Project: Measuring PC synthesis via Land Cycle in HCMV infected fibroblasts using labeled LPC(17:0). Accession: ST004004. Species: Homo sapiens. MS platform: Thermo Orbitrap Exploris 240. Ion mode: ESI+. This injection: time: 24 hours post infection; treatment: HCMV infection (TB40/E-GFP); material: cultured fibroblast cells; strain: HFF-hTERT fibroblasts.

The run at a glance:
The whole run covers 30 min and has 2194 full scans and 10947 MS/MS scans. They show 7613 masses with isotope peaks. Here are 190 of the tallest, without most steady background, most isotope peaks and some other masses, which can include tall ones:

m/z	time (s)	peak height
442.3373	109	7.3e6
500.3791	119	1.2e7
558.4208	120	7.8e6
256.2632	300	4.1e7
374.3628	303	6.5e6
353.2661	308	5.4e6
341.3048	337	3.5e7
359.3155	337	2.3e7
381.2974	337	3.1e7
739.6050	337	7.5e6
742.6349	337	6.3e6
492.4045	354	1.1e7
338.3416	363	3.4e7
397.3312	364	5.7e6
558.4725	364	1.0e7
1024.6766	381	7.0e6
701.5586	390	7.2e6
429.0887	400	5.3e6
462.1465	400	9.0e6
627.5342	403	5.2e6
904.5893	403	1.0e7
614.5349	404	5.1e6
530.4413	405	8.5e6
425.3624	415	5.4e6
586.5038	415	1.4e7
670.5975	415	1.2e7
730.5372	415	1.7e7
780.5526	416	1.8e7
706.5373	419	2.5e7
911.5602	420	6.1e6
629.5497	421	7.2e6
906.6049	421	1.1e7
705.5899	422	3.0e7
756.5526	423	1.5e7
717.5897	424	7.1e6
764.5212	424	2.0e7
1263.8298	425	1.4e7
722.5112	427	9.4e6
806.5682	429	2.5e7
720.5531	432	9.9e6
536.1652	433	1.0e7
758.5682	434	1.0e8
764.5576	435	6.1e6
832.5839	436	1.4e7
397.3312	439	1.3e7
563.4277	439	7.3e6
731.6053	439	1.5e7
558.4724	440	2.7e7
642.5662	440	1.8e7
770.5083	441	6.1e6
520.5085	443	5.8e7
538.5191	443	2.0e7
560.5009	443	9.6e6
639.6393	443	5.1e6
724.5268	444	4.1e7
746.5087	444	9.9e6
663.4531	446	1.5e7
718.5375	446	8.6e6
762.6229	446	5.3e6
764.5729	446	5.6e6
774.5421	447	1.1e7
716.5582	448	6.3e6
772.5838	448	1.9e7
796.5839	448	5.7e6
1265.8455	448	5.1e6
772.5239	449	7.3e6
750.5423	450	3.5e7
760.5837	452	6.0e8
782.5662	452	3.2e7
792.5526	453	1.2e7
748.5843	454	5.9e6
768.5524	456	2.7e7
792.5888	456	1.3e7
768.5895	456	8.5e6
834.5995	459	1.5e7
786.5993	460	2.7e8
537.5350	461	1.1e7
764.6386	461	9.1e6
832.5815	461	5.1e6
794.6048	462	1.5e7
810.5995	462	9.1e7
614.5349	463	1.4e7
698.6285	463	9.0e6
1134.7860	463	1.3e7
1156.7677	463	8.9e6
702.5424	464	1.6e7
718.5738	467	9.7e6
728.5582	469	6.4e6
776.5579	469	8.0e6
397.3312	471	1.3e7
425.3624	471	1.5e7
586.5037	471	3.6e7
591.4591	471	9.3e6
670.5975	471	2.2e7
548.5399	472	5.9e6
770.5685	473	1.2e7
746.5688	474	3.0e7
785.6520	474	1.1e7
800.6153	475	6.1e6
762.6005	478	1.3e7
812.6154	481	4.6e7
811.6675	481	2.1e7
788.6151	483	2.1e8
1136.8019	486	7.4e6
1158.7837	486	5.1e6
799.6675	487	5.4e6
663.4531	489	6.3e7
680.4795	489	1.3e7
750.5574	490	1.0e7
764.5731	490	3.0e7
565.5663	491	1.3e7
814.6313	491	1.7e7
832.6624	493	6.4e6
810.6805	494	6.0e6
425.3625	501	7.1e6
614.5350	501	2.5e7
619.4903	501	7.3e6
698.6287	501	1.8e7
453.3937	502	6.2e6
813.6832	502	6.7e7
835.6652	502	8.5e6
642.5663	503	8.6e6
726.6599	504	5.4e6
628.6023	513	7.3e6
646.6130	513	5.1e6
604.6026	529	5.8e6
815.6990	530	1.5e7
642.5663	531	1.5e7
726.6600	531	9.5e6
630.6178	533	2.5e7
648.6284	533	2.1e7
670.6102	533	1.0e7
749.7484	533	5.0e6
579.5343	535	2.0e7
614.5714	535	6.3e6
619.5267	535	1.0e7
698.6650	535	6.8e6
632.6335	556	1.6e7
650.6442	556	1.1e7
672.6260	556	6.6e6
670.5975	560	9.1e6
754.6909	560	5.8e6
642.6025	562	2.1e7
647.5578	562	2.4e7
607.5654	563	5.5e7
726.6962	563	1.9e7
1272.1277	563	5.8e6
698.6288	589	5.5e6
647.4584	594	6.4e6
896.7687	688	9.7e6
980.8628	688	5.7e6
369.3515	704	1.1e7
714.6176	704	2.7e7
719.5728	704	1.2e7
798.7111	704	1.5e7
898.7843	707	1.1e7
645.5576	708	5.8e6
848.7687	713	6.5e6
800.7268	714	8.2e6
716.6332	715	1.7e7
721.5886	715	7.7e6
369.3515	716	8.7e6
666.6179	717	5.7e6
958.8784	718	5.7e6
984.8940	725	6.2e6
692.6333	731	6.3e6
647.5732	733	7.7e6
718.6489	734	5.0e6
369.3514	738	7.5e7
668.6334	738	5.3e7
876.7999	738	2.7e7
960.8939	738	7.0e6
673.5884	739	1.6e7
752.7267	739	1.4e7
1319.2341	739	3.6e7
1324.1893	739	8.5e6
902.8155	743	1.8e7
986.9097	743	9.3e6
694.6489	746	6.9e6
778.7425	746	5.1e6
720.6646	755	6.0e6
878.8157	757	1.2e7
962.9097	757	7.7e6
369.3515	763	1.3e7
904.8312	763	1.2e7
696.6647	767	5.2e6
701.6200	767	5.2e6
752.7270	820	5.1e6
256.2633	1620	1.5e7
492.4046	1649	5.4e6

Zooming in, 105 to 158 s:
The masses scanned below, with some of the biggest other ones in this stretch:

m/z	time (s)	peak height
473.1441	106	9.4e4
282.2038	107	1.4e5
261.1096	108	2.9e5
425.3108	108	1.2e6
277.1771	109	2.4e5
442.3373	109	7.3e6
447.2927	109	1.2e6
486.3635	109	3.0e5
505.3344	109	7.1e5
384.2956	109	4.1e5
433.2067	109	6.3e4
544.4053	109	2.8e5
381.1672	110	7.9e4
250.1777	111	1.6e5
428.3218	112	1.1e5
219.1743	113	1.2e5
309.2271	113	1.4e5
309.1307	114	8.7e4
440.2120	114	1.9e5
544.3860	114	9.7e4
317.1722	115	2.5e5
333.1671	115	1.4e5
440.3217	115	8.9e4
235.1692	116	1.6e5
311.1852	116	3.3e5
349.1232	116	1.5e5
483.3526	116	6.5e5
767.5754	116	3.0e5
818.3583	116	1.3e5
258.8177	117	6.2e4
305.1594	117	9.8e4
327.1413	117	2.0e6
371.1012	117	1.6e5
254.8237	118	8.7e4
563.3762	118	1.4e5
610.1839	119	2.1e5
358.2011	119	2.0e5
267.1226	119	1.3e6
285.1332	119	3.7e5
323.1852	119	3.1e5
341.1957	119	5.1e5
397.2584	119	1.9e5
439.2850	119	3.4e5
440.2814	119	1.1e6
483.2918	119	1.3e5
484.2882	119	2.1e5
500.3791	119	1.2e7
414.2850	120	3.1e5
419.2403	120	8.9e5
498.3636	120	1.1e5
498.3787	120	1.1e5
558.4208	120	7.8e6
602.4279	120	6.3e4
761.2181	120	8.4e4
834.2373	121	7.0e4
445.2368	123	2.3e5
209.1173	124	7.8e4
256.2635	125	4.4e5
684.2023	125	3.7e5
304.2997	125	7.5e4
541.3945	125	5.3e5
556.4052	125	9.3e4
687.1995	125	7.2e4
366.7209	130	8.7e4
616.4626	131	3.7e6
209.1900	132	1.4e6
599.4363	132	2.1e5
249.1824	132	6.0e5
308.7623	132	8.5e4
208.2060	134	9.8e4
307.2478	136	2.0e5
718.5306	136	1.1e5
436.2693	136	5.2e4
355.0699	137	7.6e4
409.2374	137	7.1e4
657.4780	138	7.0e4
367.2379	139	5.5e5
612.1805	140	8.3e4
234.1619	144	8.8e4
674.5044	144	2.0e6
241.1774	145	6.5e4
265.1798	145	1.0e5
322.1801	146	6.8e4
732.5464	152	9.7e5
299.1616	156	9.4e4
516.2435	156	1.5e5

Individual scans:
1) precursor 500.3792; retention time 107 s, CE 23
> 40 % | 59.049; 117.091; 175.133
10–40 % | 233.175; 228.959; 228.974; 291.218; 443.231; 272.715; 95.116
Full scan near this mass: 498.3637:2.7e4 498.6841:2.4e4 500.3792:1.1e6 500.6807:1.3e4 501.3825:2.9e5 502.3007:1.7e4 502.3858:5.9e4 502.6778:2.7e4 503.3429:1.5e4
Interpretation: Likely PPG (8), CC(O)COC(C)COC(C)COC(C)COC(C)COC(C)COC(C)COC(C)CO (C24H50O9, [M+NH4]+). Likely class: Organooxygen compounds.
Chance of each structure for C24H50O9 [M+NH4]+:
- PPG (8), CC(O)COC(C)COC(C)COC(C)COC(C)COC(C)COC(C)COC(C)CO 0.89
- other 0.11
Fragment ions:
- 59.049 C3H7O+
- 117.091 C6H13O2+
- 175.133 C9H19O3+
- 233.175 C12H25O4+

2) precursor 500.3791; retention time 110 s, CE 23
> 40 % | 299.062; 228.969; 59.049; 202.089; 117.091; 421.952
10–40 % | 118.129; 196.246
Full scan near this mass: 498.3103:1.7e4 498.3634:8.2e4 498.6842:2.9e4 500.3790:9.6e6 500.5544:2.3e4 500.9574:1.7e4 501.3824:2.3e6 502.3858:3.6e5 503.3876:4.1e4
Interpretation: Ion formula probably C24H54NO9+. This scan alone may not settle the call. Some main peaks are unassigned, so the spectrum may be mixed.

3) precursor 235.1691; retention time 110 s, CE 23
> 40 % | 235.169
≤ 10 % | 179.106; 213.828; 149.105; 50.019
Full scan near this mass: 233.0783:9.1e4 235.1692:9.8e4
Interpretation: Composition C15H23O2+; not identified further.

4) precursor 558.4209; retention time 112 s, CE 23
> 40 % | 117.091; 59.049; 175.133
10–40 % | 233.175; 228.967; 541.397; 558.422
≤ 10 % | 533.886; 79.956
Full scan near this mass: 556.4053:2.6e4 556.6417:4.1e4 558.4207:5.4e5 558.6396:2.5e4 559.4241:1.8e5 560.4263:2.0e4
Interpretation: Likely PPG (9), CC(O)COC(C)COC(C)COC(C)COC(C)COC(C)COC(C)COC(C)COC(C)CO (C27H56O10, [M+NH4]+). Likely class: Organooxygen compounds.
Chance of each structure for C27H56O10 [M+NH4]+:
- PPG (9), CC(O)COC(C)COC(C)COC(C)COC(C)COC(C)COC(C)COC(C)COC(C)CO 0.85
- other 0.15
Fragment ions:
- 59.049 C3H7O+
- 117.091 C6H13O2+
- 175.133 C9H19O3+
- 233.175 C12H25O4+
- 558.422 C27H60NO10+ (precursor)

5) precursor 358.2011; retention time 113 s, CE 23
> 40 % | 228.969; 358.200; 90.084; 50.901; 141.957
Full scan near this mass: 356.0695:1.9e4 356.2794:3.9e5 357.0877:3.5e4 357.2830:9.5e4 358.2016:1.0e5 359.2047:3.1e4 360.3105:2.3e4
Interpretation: Ion formula probably C21H28NO4+. This scan alone may not settle the call.

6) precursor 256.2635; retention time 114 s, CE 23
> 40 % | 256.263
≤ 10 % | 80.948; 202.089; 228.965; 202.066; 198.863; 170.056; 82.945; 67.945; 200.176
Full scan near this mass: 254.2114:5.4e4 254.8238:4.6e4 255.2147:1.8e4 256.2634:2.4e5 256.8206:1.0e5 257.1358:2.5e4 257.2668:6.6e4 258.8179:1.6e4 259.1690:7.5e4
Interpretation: Ion formula probably C16H34NO+. This scan alone may not settle the call.

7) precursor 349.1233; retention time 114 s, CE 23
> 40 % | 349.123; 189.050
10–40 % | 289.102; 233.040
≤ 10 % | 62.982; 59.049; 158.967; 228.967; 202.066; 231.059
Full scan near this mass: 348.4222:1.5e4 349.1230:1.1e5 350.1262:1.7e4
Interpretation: Precursor loses C2H4O2 to 289.102. No formula scored well. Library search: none.

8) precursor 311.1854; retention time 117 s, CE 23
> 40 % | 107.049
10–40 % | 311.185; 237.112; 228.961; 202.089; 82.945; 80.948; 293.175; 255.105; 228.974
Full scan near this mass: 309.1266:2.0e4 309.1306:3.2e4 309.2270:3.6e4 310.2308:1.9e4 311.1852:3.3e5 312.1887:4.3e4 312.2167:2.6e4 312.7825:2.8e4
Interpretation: Ion formula probably C17H27O5+. Another ion of the same compound would help confirm this.

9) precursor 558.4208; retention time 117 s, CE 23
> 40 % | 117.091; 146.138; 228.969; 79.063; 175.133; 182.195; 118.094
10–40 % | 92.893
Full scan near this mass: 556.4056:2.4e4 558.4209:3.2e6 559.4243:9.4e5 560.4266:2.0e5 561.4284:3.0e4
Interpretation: Composition C27H60NO10+; not identified further. This scan alone may not settle the call. Some main peaks are unassigned, so the spectrum may be mixed.

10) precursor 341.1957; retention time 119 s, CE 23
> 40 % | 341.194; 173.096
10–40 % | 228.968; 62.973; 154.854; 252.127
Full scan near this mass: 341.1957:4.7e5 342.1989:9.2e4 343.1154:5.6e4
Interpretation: Ion formula probably C18H29O6+. This scan alone may not settle the call.

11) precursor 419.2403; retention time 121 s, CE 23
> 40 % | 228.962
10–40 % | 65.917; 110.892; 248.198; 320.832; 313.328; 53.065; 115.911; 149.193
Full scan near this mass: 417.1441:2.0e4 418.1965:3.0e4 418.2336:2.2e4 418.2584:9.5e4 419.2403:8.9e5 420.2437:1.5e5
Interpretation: Ion formula probably C22H36NaO6+. Another ion of the same compound would help confirm this. Some main peaks are unassigned, so the spectrum may be mixed.

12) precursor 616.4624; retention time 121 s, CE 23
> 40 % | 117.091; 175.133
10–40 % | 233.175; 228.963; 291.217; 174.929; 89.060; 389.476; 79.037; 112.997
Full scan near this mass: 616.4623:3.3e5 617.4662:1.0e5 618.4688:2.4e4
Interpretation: [M+NH4]+ of C30H62O11; probably PPG (10), CC(O)COC(C)COC(C)COC(C)COC(C)COC(C)COC(C)COC(C)COC(C)COC(C)CO or a near isomer. Likely class: Organooxygen compounds.
Chance of each structure for C30H62O11 [M+NH4]+:
- PPG (10), CC(O)COC(C)COC(C)COC(C)COC(C)COC(C)COC(C)COC(C)COC(C)COC(C)CO 0.25
- other 0.75
Fragment ions:
- 89.060 C4H9O2+
- 117.091 C6H13O2+
- 175.133 C9H19O3+
- 233.175 C12H25O4+
- 291.217 C15H31O5+

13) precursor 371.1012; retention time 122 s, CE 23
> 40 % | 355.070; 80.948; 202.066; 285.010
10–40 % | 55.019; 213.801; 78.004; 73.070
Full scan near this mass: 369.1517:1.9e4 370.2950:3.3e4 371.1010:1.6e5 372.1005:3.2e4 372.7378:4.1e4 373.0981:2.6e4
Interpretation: Likely siloxane background ion. This scan alone may not settle the call.

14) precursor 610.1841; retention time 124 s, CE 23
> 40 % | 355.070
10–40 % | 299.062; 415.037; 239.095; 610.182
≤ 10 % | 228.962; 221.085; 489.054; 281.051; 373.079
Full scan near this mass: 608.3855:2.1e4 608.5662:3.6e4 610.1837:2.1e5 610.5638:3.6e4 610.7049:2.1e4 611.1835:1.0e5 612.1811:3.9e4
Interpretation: Likely siloxane background ion.

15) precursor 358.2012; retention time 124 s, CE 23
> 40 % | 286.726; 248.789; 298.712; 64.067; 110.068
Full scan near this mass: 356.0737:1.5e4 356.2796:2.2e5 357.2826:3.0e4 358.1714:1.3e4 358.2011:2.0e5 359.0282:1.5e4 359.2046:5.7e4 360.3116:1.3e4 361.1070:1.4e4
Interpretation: Ion formula probably C21H28NO4+. This scan alone may not settle the call.

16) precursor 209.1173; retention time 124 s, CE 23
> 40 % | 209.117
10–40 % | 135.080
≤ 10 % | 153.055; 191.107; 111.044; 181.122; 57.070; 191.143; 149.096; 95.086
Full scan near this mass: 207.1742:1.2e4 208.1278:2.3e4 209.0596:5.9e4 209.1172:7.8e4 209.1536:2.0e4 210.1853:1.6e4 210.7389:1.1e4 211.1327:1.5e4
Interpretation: C12H17O3+; most likely C12H16O3 as [M+H]+. No structure assigned. The spectrum may be mixed.
Fragment ions:
- 57.070 C4H9+
- 95.086 C7H11+
- 111.044 C6H7O2+ loss of C6H10O
- 135.080 C9H11O+ loss of C3H6O2
- 149.096 C10H13O+ loss of C2H4O2
- 153.055 C8H9O3+ loss of C4H8
- 181.122 C11H17O2+ loss of CO
- 191.107 C12H15O2+ loss of H2O
- 209.117 C12H17O3+ (precursor)

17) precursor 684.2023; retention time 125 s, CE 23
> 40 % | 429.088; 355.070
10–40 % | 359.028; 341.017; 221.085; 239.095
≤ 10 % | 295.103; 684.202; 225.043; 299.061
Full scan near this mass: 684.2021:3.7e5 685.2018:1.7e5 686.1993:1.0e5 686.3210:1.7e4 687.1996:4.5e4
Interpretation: Likely siloxane background ion.

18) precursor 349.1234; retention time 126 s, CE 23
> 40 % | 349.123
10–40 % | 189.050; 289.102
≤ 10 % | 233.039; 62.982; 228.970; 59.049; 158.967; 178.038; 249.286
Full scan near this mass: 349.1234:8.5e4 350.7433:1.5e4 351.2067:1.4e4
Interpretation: Precursor loses C2H4O2 to 289.102. No formula scored well. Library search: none.

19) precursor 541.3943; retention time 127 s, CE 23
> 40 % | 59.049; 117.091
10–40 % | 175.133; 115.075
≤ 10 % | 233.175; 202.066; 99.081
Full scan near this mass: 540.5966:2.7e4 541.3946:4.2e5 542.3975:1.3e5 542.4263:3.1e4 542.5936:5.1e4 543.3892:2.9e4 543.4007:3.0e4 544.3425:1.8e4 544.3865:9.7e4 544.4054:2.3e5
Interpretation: This mass peaks at the same time as that of scan 4, and the two masses fit one molecule, C27H56O10, as [M+NH4]+ there and [M+H]+ here. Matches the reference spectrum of PPG (9). Formula C27H56O10, ion [M+H]+, structure CC(O)COC(C)COC(C)COC(C)COC(C)COC(C)COC(C)COC(C)COC(C)CO. Stereochemistry is not determined. (Organooxygen compounds).
Fragment ions:
- 59.049 C3H7O+
- 99.081 C6H11O+
- 115.075 C6H11O2+
- 117.091 C6H13O2+
- 175.133 C9H19O3+
- 233.175 C12H25O4+

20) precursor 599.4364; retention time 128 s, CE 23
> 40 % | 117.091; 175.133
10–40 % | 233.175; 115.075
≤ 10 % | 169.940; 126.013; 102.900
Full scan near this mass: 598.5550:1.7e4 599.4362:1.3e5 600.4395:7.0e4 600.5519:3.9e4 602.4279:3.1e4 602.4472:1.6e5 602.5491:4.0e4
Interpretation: Appears at about the same time as scan 12, and the two masses fit one molecule, C30H62O11, as [M+NH4]+ there and [M+H]+ here. PPG (10), CC(O)COC(C)COC(C)COC(C)COC(C)COC(C)COC(C)COC(C)COC(C)COC(C)CO or a close isomer (C30H62O11, [M+H]+). Likely class: Organooxygen compounds.
Chance of each structure for C30H62O11 [M+H]+:
- PPG (10), CC(O)COC(C)COC(C)COC(C)COC(C)COC(C)COC(C)COC(C)COC(C)COC(C)CO 0.50
- CC(O)COC(C)COC(C)COC(C)COC(C)COCC(C)OCC(C)OCC(C)OCC(C)OCC(C)O 0.09
- other 0.41
Fragment ions:
- 115.075 C6H11O2+
- 117.091 C6H13O2+
- 175.133 C9H19O3+
- 233.175 C12H25O4+

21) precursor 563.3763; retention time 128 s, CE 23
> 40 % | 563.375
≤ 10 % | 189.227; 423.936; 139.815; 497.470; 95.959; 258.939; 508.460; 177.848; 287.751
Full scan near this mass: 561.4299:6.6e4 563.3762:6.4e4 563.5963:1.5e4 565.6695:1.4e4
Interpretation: This mass peaks at the same time as that of scan 4, and the two masses fit one molecule, C27H56O10, as [M+NH4]+ there and [M+Na]+ here. So this ion is probably C27H56NaO10+.

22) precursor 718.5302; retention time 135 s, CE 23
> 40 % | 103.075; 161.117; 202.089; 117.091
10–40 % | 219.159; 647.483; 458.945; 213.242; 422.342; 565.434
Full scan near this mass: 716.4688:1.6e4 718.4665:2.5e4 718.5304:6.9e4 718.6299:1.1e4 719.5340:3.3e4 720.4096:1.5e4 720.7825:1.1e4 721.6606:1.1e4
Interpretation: Ion formula probably C35H76NO13+. This spectrum alone may not be enough to confirm it.
Chance of each structure for C35H72O13 [M+NH4]+:
- CCCCCCCCOCC(C)OCC(C)OCC(C)OCCOCCOCCOCCOCCOCCOCCOCCOCCO (in silico) 0.14
- other 0.86
Fragment ions:
- 103.075 C5H11O2+
- 117.091 C6H13O2+
- 161.117 C8H17O3+
- 219.159 C11H23O4+

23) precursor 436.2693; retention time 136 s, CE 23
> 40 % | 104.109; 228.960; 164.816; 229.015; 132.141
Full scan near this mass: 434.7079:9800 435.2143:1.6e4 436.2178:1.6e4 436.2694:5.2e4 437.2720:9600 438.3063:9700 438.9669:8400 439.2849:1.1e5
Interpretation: Ion formula probably C24H38NO6+. Another ion of the same compound would help confirm this.

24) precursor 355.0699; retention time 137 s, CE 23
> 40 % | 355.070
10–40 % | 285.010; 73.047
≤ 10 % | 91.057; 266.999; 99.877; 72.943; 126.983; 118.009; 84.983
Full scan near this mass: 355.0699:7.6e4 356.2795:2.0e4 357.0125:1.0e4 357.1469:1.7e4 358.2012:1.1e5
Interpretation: Likely siloxane background ion.

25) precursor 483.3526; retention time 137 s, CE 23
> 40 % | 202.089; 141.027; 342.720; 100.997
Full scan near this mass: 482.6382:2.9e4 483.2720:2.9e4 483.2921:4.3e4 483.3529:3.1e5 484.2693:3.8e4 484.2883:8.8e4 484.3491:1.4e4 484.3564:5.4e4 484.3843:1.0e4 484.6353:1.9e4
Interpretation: This mass peaks at the same time as that of scan 1, and together they fit one molecule, C24H50O9, as [M+NH4]+ there and [M+H]+ here. The ion is then C24H51O9+.

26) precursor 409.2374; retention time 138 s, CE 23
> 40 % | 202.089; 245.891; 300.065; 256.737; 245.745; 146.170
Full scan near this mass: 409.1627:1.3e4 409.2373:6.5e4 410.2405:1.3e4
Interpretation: Ion formula probably C26H33O4+. This scan alone may not settle the call. Some main peaks are unassigned, so the spectrum may be mixed.

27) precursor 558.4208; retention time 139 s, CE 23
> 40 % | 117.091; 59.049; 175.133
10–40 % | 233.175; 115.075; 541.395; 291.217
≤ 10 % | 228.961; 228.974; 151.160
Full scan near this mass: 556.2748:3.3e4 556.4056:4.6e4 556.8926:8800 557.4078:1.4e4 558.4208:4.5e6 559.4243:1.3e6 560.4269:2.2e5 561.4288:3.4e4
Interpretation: Likely PPG (9), CC(O)COC(C)COC(C)COC(C)COC(C)COC(C)COC(C)COC(C)COC(C)CO (C27H56O10, [M+NH4]+). Likely class: Organooxygen compounds.
Chance of each structure for C27H56O10 [M+NH4]+:
- PPG (9), CC(O)COC(C)COC(C)COC(C)COC(C)COC(C)COC(C)COC(C)COC(C)CO 0.86
- other 0.14
Fragment ions:
- 59.049 C3H7O+
- 115.075 C6H11O2+
- 117.091 C6H13O2+
- 175.133 C9H19O3+
- 233.175 C12H25O4+
- 291.217 C15H31O5+
- 541.395 C27H57O10+ loss of NH3

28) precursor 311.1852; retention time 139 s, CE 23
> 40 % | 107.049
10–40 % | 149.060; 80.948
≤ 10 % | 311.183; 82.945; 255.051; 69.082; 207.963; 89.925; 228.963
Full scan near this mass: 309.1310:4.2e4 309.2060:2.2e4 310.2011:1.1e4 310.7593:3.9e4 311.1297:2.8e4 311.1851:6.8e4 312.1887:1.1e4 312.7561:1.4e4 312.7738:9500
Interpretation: Ion formula probably C17H27O5+. Another ion of the same compound would help confirm this.
Fragment ions:
- 107.049 C7H7O+
- 149.060 C9H9O2+
- 311.183 C17H27O5+ (precursor)

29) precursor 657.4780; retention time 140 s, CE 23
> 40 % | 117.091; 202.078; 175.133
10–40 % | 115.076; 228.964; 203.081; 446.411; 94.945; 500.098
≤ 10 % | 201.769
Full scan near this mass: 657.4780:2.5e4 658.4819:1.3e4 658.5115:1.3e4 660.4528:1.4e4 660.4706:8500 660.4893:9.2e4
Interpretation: Likely PPG (11), CC(O)COC(C)COC(C)COC(C)COC(C)COC(C)COC(C)COC(C)COC(C)COC(C)COC(C)CO (C33H68O12, [M+H]+). Likely class: Organooxygen compounds.
Chance of each structure for C33H68O12 [M+H]+:
- PPG (11), CC(O)COC(C)COC(C)COC(C)COC(C)COC(C)COC(C)COC(C)COC(C)COC(C)COC(C)CO 0.78
- other 0.22
Fragment ions:
- 115.076 C6H11O2+
- 117.091 C6H13O2+
- 175.133 C9H19O3+
- 202.078 C16H10+•
- 446.411 C30H54O2+•

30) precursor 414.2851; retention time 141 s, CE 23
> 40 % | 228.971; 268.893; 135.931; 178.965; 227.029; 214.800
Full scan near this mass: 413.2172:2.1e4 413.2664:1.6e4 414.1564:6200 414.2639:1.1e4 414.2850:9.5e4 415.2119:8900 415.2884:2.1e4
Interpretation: This mass peaks at the same time as that of scan 11, and together they fit one molecule, C22H36O6, as [M+Na]+ there and [M+NH4]+ here. That would make the ion C22H40NO6+.

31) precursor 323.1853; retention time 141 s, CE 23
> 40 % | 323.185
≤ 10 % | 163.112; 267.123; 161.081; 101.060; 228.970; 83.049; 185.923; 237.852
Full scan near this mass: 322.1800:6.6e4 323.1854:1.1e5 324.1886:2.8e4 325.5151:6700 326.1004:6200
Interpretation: Ion formula probably C18H27O5+. This scan alone may not settle the call.
Fragment ions:
- 83.049 C5H7O+
- 101.060 C5H9O2+
- 161.081 C7H13O4+
- 163.112 C11H15O+
- 267.123 C14H19O5+ loss of C4H8
- 323.185 C18H27O5+ (precursor)

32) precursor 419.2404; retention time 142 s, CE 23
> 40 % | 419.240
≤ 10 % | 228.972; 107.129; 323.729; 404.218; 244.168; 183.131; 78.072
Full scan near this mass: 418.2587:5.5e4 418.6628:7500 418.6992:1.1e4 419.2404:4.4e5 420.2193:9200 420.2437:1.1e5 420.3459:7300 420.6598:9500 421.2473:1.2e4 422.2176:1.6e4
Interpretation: Ion formula probably C22H36NaO6+. Another ion of the same compound would help confirm this.

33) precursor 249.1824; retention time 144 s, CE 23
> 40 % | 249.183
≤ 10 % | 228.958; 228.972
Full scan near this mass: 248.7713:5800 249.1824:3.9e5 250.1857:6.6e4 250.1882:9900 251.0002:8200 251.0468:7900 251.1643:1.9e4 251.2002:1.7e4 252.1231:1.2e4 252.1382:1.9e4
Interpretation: Ion formula probably C14H26NaO2+. May be an in-source fragment.

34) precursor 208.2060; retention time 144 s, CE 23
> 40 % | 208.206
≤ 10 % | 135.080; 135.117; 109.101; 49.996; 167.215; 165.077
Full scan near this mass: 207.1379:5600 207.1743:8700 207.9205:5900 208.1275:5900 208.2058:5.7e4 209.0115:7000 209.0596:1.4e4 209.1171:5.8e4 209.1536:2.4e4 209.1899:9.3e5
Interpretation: Ion formula probably C14H26N+.

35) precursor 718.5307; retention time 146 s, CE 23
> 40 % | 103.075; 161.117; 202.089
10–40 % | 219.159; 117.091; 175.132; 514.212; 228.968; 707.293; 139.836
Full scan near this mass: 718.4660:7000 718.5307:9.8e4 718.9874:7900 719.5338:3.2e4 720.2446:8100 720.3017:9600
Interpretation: Ion formula probably C35H76NO13+. This spectrum alone may not be enough to confirm it.
Chance of each structure for C35H72O13 [M+NH4]+:
- CCCCCCCCOCC(C)OCC(C)OCC(C)OCCOCCOCCOCCOCCOCCOCCOCCOCCO (in silico) 0.14
- other 0.86
Fragment ions:
- 103.075 C5H11O2+
- 117.091 C6H13O2+
- 161.117 C8H17O3+
- 219.159 C11H23O4+

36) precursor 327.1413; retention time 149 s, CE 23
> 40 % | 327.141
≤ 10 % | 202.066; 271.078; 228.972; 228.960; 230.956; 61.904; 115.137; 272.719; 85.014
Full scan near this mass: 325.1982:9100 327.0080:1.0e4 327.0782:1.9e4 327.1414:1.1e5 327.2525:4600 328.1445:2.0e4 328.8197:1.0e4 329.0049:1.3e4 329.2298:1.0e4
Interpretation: Ion formula probably C14H24NaO7+. This scan alone may not settle the call.

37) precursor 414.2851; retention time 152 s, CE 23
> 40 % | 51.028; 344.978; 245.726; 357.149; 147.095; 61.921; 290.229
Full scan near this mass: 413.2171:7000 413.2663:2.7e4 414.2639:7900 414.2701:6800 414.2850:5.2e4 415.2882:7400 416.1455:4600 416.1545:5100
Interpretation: This mass peaks at the same time as that of scan 11, and together they fit one molecule, C22H36O6, as [M+Na]+ there and [M+NH4]+ here. So this ion is probably C22H40NO6+.

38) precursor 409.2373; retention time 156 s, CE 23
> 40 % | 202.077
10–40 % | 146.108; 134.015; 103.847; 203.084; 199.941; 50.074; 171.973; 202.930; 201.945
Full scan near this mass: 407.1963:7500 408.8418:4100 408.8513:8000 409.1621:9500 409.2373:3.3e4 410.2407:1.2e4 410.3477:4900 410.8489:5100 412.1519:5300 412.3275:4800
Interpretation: Ion formula probably C26H33O4+. This scan alone may not settle the call.

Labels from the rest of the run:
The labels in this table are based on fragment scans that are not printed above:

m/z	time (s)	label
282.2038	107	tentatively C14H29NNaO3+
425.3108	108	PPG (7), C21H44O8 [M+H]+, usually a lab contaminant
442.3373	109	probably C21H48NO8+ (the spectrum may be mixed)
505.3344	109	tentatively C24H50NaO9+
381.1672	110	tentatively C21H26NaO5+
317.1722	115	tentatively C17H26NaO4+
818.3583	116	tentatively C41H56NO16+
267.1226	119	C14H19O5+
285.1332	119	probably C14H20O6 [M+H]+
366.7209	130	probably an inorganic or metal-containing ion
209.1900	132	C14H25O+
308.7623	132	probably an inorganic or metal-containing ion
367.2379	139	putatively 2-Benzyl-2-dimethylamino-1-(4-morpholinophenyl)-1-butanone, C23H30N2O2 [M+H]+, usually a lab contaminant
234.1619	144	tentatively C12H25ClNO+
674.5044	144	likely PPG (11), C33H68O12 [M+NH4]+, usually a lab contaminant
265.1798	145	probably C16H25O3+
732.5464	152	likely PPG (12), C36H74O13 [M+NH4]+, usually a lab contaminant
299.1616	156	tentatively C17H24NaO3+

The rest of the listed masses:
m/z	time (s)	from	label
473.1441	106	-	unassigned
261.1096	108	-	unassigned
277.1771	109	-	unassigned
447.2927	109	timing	probably [M+Na]+ of the molecule that gives 425.3108 (PPG (7)), usually a lab contaminant
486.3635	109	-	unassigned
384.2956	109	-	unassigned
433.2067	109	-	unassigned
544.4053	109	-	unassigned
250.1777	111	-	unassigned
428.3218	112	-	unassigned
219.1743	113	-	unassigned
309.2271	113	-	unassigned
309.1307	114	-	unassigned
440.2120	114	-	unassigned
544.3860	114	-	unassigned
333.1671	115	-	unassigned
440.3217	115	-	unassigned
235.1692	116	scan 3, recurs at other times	probably C15H23O2+ (perhaps background, or a peak's tail)
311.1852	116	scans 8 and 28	tentatively C17H27O5+
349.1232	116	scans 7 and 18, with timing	probably [M+2Na-H]+ of the molecule that gives 327.1413 (tentatively C14H24O7)
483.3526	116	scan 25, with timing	probably [M+H]+ of the molecule that gives 500.3791 (likely PPG (8)), usually a lab contaminant
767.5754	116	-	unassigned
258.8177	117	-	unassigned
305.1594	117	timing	probably [M+H]+ of the molecule that gives 327.1413 (tentatively C14H24O7)
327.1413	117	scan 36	tentatively C14H24NaO7+, which with 305.1594 and 349.1232 fits [M+Na]+ of C14H24O7
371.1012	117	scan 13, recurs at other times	probably a siloxane background ion (perhaps background, or a peak's tail)
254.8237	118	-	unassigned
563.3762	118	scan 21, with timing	probably [M+Na]+ of the molecule that gives 558.4208 (likely PPG (9)), usually a lab contaminant
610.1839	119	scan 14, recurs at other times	probably a siloxane background ion (perhaps background, or a peak's tail)
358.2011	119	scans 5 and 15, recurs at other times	tentatively C21H28NO4+ (perhaps background, or a peak's tail)
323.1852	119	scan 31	tentatively C18H27O5+
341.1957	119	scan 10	tentatively C18H29O6+
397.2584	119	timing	probably [M+H]+ of the molecule that gives 419.2403 (tentatively C22H36O6)
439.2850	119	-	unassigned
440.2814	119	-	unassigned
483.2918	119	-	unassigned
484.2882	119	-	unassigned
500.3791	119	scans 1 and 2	likely PPG (8), C24H50O9 [M+NH4]+, usually a lab contaminant
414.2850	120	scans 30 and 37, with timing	probably [M+NH4]+ of the molecule that gives 419.2403 (tentatively C22H36O6)
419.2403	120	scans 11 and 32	tentatively C22H36NaO6+ (the spectrum may be mixed), which with 397.2584 and 414.2850 fits [M+Na]+ of C22H36O6
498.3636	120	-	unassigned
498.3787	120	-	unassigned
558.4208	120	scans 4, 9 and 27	likely PPG (9), C27H56O10 [M+NH4]+, usually a lab contaminant
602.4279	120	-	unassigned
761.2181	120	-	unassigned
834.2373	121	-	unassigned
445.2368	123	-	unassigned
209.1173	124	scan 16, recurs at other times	probably C12H16O3 [M+H]+ (the spectrum may be mixed) (perhaps background, or a peak's tail)
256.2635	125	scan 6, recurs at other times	tentatively C16H34NO+ (perhaps background, or a peak's tail)
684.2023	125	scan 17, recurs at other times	probably a siloxane background ion (perhaps background, or a peak's tail)
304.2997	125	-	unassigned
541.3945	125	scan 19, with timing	probably [M+H]+ of the molecule that gives 558.4208 (likely PPG (9)), usually a lab contaminant
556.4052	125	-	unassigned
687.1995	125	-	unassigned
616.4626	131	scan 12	likely PPG (10) or an isomer, C30H62O11 [M+NH4]+, usually a lab contaminant
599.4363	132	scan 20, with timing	probably [M+H]+ of the molecule that gives 616.4626 (likely PPG (10) or an isomer), usually a lab contaminant
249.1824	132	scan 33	tentatively C14H26NaO2+
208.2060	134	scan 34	tentatively C14H26N+
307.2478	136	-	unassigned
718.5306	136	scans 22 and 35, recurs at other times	tentatively C35H76NO13+ (perhaps background, or a peak's tail)
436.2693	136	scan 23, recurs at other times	tentatively C24H38NO6+ (perhaps background, or a peak's tail)
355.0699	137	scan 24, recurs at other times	probably a siloxane background ion (perhaps background, or a peak's tail)
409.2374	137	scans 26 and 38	tentatively C26H33O4+ (the spectrum may be mixed)
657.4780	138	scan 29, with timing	probably [M+H]+ of the molecule that gives 674.5044 (likely PPG (11)), usually a lab contaminant
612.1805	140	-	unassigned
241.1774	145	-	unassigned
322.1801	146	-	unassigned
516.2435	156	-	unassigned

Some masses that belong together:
- At 108 s, 2 masses probably come from one molecule, PPG (7) (C21H44O8), usually a lab contaminant: 425.3108 [M+H]+ and 447.2927 [M+Na]+.
- At 117 s, 3 masses probably come from one molecule, C14H24O7: 327.1413 [M+Na]+, 305.1594 [M+H]+ and 349.1232 [M+2Na-H]+.
- At 119 s, 2 masses probably come from one molecule, likely PPG (8) (C24H50O9), usually a lab contaminant: 500.3791 [M+NH4]+ and 483.3526 [M+H]+.
- At 120 s, 3 masses probably come from one molecule, likely PPG (9) (C27H56O10), usually a lab contaminant: 558.4208 [M+NH4]+, 541.3945 [M+H]+ and 563.3762 [M+Na]+.
- At 120 s, 3 masses probably come from one molecule, C22H36O6: 419.2403 [M+Na]+, 397.2584 [M+H]+ and 414.2850 [M+NH4]+.
- At 131 s, 2 masses probably come from one molecule, likely PPG (10) or an isomer (C30H62O11), usually a lab contaminant: 616.4626 [M+NH4]+ and 599.4363 [M+H]+.
- At 144 s, 2 masses probably come from one molecule, likely PPG (11) (C33H68O12), usually a lab contaminant: 674.5044 [M+NH4]+ and 657.4780 [M+H]+.